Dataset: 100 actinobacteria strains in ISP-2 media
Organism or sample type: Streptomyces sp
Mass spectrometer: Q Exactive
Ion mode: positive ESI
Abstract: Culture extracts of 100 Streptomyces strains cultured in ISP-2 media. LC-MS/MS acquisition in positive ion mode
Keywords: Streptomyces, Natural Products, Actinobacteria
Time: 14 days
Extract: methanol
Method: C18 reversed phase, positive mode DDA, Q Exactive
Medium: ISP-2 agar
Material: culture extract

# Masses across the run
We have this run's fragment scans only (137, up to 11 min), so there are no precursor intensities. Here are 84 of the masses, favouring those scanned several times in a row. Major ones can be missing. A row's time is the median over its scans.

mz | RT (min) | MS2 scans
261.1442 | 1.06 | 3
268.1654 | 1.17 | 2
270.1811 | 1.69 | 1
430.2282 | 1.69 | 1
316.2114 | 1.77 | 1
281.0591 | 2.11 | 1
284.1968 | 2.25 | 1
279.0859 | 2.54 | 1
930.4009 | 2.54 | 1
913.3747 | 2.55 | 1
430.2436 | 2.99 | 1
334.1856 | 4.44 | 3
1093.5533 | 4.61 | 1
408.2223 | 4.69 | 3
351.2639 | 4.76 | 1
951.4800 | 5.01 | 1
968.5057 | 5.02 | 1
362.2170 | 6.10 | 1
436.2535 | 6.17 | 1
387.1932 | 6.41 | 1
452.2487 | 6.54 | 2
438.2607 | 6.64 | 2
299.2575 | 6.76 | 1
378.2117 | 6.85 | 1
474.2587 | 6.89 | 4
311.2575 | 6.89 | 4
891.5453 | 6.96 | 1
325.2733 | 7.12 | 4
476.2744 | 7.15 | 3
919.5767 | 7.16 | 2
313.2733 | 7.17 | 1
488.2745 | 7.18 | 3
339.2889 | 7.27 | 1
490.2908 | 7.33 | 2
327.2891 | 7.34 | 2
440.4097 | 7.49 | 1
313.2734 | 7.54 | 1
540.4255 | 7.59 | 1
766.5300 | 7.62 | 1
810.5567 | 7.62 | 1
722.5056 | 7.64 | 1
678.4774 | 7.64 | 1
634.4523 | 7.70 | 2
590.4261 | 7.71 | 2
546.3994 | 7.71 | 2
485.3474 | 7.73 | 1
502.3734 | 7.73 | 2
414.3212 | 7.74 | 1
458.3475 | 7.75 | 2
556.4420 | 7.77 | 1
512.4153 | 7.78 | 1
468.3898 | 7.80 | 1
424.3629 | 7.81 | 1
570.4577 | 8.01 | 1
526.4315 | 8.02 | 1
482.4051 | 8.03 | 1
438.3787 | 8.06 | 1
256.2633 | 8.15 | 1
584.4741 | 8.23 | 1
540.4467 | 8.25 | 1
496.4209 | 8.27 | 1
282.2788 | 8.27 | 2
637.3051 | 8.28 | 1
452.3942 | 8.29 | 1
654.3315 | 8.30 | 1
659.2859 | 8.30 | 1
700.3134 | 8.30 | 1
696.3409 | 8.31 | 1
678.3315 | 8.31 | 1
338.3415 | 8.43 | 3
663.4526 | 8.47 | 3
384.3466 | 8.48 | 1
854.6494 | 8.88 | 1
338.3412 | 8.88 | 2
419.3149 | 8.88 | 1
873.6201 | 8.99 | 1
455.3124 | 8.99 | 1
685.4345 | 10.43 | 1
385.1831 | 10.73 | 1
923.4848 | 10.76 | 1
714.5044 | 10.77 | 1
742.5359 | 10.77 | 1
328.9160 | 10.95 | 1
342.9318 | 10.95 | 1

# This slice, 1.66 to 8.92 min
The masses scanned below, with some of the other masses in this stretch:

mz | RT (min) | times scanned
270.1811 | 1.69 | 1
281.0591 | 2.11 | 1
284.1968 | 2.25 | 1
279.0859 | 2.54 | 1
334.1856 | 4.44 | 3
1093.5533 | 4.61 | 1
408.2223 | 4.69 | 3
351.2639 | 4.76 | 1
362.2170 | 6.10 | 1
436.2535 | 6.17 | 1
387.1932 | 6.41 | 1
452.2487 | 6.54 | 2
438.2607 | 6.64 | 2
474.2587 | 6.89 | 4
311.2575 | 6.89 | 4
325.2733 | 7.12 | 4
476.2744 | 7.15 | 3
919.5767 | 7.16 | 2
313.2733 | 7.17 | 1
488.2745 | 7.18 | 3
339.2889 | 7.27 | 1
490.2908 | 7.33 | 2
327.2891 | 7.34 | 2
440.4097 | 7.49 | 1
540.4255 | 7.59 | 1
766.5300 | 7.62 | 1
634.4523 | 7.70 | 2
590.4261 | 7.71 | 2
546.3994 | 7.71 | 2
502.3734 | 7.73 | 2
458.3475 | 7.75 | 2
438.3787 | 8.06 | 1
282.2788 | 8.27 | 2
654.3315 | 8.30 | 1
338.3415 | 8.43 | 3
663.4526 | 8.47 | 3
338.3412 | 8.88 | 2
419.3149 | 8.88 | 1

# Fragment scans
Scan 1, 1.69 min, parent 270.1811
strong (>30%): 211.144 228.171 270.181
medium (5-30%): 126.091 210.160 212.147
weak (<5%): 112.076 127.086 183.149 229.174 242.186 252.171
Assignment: Ion C13H24N3O3+, likely [M+H]+ of C13H23N3O3; structure open. Likely class: Carboxylic acids and derivatives.
Ranked candidates for C13H23N3O3 [M+H]+:
  0.16 CC(=O)NCCCCC1NC(=O)C(C(C)C)NC1=O (in silico)
  0.84 other
Annotated peaks:
  270.181 C13H24N3O3+ precursor
  252.171 C13H22N3O2+
  242.186 C12H24N3O2+
  228.171 C11H22N3O2+
  211.144 C11H19N2O2+
  210.160 C11H20N3O+
  183.149 C10H19N2O+
  126.091 C7H12NO+

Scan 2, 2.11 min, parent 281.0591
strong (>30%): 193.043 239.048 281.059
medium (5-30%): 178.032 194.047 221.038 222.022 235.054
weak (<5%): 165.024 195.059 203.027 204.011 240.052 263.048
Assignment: Ion C12H13N2O4S+, likely [M+H]+ of C12H12N2O4S; structure open.
Ranked candidates for C12H12N2O4S [M+H]+:
  0.16 CC(=O)NC(Cc1cc(O)c2ncsc2c1)C(=O)O (in silico)
  0.03 CC(=O)NC(Cc1ccc(O)c2ncsc12)C(=O)O (in silico)
  0.81 other
Annotated peaks:
  281.059 C12H13N2O4S+ precursor
  239.048 C10H11N2O3S+
  235.054 C11H11N2O2S+
  222.022 C10H8NO3S+
  221.038 C10H9N2O2S+
  193.043 C9H9N2OS+
  178.032 C9H8NOS+

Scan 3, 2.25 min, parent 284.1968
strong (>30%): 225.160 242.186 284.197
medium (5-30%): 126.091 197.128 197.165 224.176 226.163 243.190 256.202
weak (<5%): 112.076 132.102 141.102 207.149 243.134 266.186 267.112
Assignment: Ion C14H26N3O3+, likely [M+H]+ of C14H25N3O3; structure open.
Ranked candidates for C14H25N3O3 [M+H]+:
  0.13 CC(=O)NCCCCC1NC(=O)C(CC(C)C)NC1=O (in silico)
  0.87 other
Annotated peaks:
  284.197 C14H26N3O3+ precursor
  266.186 C14H24N3O2+
  256.202 C13H26N3O2+
  242.186 C12H24N3O2+
  225.160 C12H21N2O2+
  224.176 C12H22N3O+
  197.165 C11H21N2O+
  197.128 C10H17N2O2+
  132.102 C6H14NO2+
  126.091 C7H12NO+

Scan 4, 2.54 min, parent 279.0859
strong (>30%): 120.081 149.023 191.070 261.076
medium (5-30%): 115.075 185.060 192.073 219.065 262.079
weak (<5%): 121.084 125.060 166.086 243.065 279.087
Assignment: Mass differences fit H2O to 261.076, C2H4O2 to 219.065. Low-mass fragments fit 120.081 C8H10N+. Possible markers: 120.081 (phenylalanine immonium). No confident formula. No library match.

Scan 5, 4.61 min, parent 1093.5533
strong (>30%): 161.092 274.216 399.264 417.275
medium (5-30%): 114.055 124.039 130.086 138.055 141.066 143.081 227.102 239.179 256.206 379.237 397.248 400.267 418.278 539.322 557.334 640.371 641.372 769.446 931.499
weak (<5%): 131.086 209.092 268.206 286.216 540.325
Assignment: Low-mass fragments fit 161.092 C6H13N2O3+, 143.081 C6H11N2O2+, 141.066 C6H9N2O2+, 114.055 C5H8NO2+. No confident formula. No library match.

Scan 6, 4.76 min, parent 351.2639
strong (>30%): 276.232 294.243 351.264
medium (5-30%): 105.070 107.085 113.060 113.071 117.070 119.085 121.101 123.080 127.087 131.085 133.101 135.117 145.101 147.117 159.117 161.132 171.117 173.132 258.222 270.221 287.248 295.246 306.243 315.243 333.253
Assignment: Ion C20H35N2O3+, likely [M+H]+ of C20H34N2O3; structure open.
Annotated peaks:
  351.264 C20H35N2O3+ precursor
  333.253 C20H33N2O2+
  315.243 C20H31N2O+
  306.243 C19H32NO2+
  294.243 C18H32NO2+
  287.248 C19H31N2+
  276.232 C18H30NO+
  270.221 C19H28N+
  258.222 C18H28N+
  173.132 C13H17+
  171.117 C13H15+
  161.132 C12H17+
  159.117 C12H15+
  147.117 C11H15+
  145.101 C11H13+
  135.117 C10H15+
  133.101 C10H13+
  131.085 C10H11+
  127.087 C6H11N2O+
  121.101 C9H13+
  119.085 C9H11+
  117.070 C9H9+
  113.071 C5H9N2O+
  113.060 C6H9O2+
  107.085 C8H11+
  105.070 C8H9+

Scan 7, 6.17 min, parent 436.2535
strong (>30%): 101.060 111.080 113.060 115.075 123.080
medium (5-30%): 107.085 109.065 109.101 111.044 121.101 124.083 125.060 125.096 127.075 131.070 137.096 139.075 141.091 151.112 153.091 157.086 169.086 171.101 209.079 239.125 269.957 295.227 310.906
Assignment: Ion C20H38NO9+, likely [M+NH4]+ of C20H34O9; structure open.
Annotated peaks:
  295.227 C18H31O3+
  171.101 C9H15O3+
  169.086 C9H13O3+
  157.086 C8H13O3+
  153.091 C9H13O2+
  151.112 C10H15O+
  141.091 C8H13O2+
  139.075 C8H11O2+
  137.096 C9H13O+
  131.070 C6H11O3+
  127.075 C7H11O2+
  125.096 C8H13O+
  125.060 C7H9O2+
  121.101 C9H13+
  115.075 C6H11O2+
  113.060 C6H9O2+
  111.080 C7H11O+
  111.044 C6H7O2+
  109.101 C8H13+
  109.065 C7H9O+
  107.085 C8H11+
  101.060 C5H9O2+

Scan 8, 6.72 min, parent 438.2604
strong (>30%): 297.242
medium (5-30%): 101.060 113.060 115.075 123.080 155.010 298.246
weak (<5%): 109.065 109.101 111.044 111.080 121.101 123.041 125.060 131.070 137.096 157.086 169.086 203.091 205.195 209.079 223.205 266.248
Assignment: Level 3: LPE 15:1 | C20H40NO7P | [M+H]+.
Annotated peaks:
  297.242 C18H33O3+
  266.248 C17H32NO+
  155.010 C3H8O5P+
  121.101 C9H13+
  115.075 C6H11O2+
  113.060 C6H9O2+
  101.060 C5H9O2+

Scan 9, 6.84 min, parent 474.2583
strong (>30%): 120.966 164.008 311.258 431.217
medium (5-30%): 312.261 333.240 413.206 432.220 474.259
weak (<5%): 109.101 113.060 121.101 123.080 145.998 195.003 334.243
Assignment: Ion C21H42NNaO7P+, likely [M+Na]+ of C21H42NO7P; structure open. Likely class: Glycerophospholipids.
Annotated peaks:
  474.259 C21H42NNaO7P+ precursor
  431.217 C19H37NaO7P+
  413.206 C19H35NaO6P+
  333.240 C19H34NaO3+
  311.258 C19H35O3+
  164.008 C2H8NNaO4P+

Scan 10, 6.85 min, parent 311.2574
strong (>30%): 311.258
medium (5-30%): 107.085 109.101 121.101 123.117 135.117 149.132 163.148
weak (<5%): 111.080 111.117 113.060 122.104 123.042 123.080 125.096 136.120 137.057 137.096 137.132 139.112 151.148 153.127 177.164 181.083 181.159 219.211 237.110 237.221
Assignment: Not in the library, but it fragments like FA 16:1 methyl ester offset by +42.0106 = +C2H2O. So [M+H]+ of C19H34O3. The link is tentative.
Annotated peaks:
  311.258 C19H35O3+ precursor
  237.221 C16H29O+
  219.211 C16H27+
  181.159 C12H21O+
  177.164 C13H21+
  163.148 C12H19+
  153.127 C10H17O+
  149.132 C11H17+
  139.112 C9H15O+
  137.132 C10H17+
  137.096 C9H13O+
  135.117 C10H15+
  125.096 C8H13O+
  123.117 C9H15+
  121.101 C9H13+
  111.117 C8H15+
  111.080 C7H11O+
  109.101 C8H13+
  107.085 C8H11+

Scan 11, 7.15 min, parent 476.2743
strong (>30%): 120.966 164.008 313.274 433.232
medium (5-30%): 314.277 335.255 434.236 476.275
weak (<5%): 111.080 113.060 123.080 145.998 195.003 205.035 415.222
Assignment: Ion C21H44NNaO7P+, likely [M+Na]+ of C21H44NO7P; structure open. Likely class: Glycerophospholipids.
Annotated peaks:
  476.275 C21H44NNaO7P+ precursor
  433.232 C19H39NaO7P+
  335.255 C19H36NaO3+
  313.274 C19H37O3+
  164.008 C2H8NNaO4P+

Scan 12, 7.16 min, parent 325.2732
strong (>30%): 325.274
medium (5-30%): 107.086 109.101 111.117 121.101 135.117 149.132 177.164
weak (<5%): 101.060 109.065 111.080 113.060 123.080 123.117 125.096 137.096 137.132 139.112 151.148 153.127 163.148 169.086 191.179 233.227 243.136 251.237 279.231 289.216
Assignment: Best ion formula, uncertain: C20H37O3+. This scan alone may not settle the call.
Annotated peaks:
  325.274 C20H37O3+ precursor
  279.231 C18H31O2+
  251.237 C17H31O+
  233.227 C17H29+
  191.179 C14H23+
  177.164 C13H21+
  169.086 C9H13O3+
  163.148 C12H19+
  153.127 C10H17O+
  151.148 C11H19+
  149.132 C11H17+
  139.112 C9H15O+
  137.132 C10H17+
  137.096 C9H13O+
  135.117 C10H15+
  125.096 C8H13O+
  123.117 C9H15+
  121.101 C9H13+
  113.060 C6H9O2+
  111.117 C8H15+
  111.080 C7H11O+
  109.101 C8H13+
  109.065 C7H9O+
  107.086 C8H11+
  101.060 C5H9O2+

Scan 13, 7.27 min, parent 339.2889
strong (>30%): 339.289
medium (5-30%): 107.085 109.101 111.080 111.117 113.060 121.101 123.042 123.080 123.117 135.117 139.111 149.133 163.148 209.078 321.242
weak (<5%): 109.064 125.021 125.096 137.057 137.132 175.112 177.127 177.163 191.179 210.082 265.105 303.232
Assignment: Ion formula C21H39O3+; adduct and structure open.
Annotated peaks:
  339.289 C21H39O3+ precursor
  191.179 C14H23+
  177.163 C13H21+
  177.127 C12H17O+
  175.112 C12H15O+
  163.148 C12H19+
  149.133 C11H17+
  139.111 C9H15O+
  137.132 C10H17+
  135.117 C10H15+
  125.096 C8H13O+
  123.117 C9H15+
  121.101 C9H13+
  113.060 C6H9O2+
  111.117 C8H15+
  111.080 C7H11O+
  109.101 C8H13+
  109.064 C7H9O+
  107.085 C8H11+

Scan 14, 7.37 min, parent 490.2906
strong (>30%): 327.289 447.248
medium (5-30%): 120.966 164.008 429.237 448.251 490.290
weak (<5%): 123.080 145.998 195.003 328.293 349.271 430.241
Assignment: Ion C22H46NNaO7P+, likely [M+Na]+ of C22H46NO7P; structure open.
Annotated peaks:
  490.290 C22H46NNaO7P+ precursor
  447.248 C20H41NaO7P+
  429.237 C20H39NaO6P+
  327.289 C20H39O3+
  164.008 C2H8NNaO4P+

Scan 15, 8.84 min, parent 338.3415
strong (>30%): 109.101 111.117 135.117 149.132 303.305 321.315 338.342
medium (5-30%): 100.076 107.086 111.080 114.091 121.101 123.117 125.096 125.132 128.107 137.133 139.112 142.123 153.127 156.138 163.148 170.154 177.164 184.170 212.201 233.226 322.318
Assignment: Ion C22H44NO+, likely [M+H]+ of C22H43NO; structure open.
Annotated peaks:
  338.342 C22H44NO+ precursor
  321.315 C22H41O+
  303.305 C22H39+
  212.201 C13H26NO+
  184.170 C11H22NO+
  177.164 C13H21+
  170.154 C10H20NO+
  163.148 C12H19+
  156.138 C9H18NO+
  153.127 C10H17O+
  149.132 C11H17+
  142.123 C8H16NO+
  139.112 C9H15O+
  137.133 C10H17+
  135.117 C10H15+
  128.107 C7H14NO+
  125.132 C9H17+
  125.096 C8H13O+
  123.117 C9H15+
  121.101 C9H13+
  114.091 C6H12NO+
  111.117 C8H15+
  111.080 C7H11O+
  109.101 C8H13+
  107.086 C8H11+
  100.076 C5H10NO+

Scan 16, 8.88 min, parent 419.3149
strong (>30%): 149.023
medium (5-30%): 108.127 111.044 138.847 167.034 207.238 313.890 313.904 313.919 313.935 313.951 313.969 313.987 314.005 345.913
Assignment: Ion formula C26H43O4+; adduct and structure open. Likely class: Benzene and substituted derivatives.
Ranked candidates for C26H42O4 [M+H]+:
  0.13 Diisononyl phthalate, CC(C)CCCCCCOC(=O)c1ccccc1C(=O)OCCCCCCC(C)C
  0.05 Octyl decyl phthalate, CCCCCCCCCCOC(=O)c1ccccc1C(=O)OCCCCCCCC
  0.04 Dinonyl phthalate, CCCCCCCCCOC(=O)c1ccccc1C(=O)OCCCCCCCCC
  0.03 bis(2-ethylheptyl) benzene-1,2-dicarboxylate, CCCCCC(CC)COC(=O)c1ccccc1C(=O)OCC(CC)CCCCC
  0.75 other
Annotated peaks:
  167.034 C8H7O4+
  149.023 C8H5O3+
  111.044 C6H7O2+

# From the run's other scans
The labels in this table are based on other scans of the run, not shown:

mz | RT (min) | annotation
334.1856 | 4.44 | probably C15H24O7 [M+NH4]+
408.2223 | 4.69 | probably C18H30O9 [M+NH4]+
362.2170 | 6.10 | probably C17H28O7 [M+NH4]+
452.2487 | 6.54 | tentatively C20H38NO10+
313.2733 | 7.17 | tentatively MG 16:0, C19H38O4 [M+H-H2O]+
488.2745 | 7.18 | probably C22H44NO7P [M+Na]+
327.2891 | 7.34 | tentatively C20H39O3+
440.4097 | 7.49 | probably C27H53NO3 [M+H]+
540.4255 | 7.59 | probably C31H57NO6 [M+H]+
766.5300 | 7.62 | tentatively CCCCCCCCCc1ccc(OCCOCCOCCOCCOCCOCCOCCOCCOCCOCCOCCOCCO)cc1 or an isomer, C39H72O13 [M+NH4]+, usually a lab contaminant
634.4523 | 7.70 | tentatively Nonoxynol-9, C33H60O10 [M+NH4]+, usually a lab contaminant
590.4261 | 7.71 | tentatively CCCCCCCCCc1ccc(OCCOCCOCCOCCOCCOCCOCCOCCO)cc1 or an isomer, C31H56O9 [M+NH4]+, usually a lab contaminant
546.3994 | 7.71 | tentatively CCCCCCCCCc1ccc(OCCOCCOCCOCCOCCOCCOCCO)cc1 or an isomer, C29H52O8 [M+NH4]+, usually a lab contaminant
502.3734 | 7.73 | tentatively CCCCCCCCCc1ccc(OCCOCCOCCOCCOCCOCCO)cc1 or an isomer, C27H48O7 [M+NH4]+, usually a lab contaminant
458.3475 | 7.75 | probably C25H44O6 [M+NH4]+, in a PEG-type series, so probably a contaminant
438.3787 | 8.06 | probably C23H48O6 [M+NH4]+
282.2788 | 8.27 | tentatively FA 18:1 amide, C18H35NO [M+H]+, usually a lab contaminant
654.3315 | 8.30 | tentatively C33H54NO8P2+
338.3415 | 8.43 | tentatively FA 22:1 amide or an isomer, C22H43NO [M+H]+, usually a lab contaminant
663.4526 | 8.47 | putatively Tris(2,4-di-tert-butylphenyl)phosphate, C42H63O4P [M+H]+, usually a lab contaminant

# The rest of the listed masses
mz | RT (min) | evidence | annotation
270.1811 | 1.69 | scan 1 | probably C13H23N3O3 [M+H]+
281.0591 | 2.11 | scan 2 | probably C12H12N2O4S [M+H]+
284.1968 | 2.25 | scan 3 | probably C14H25N3O3 [M+H]+
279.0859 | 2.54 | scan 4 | unknown
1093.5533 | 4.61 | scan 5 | unknown
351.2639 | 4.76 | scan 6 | probably C20H34N2O3 [M+H]+
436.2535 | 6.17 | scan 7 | probably C20H34O9 [M+NH4]+
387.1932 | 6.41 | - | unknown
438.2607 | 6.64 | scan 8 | LPE 15:1, C20H40NO7P [M+H]+
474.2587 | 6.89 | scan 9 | probably C21H42NO7P [M+Na]+
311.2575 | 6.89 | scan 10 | probably C19H34O3 [M+H]+
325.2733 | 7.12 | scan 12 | tentatively C20H37O3+
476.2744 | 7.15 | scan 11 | probably C21H44NO7P [M+Na]+
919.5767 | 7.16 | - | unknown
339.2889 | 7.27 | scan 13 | C21H39O3+
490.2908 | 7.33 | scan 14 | probably C22H46NO7P [M+Na]+
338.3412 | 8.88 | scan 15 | probably C22H43NO [M+H]+
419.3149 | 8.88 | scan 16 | C26H43O4+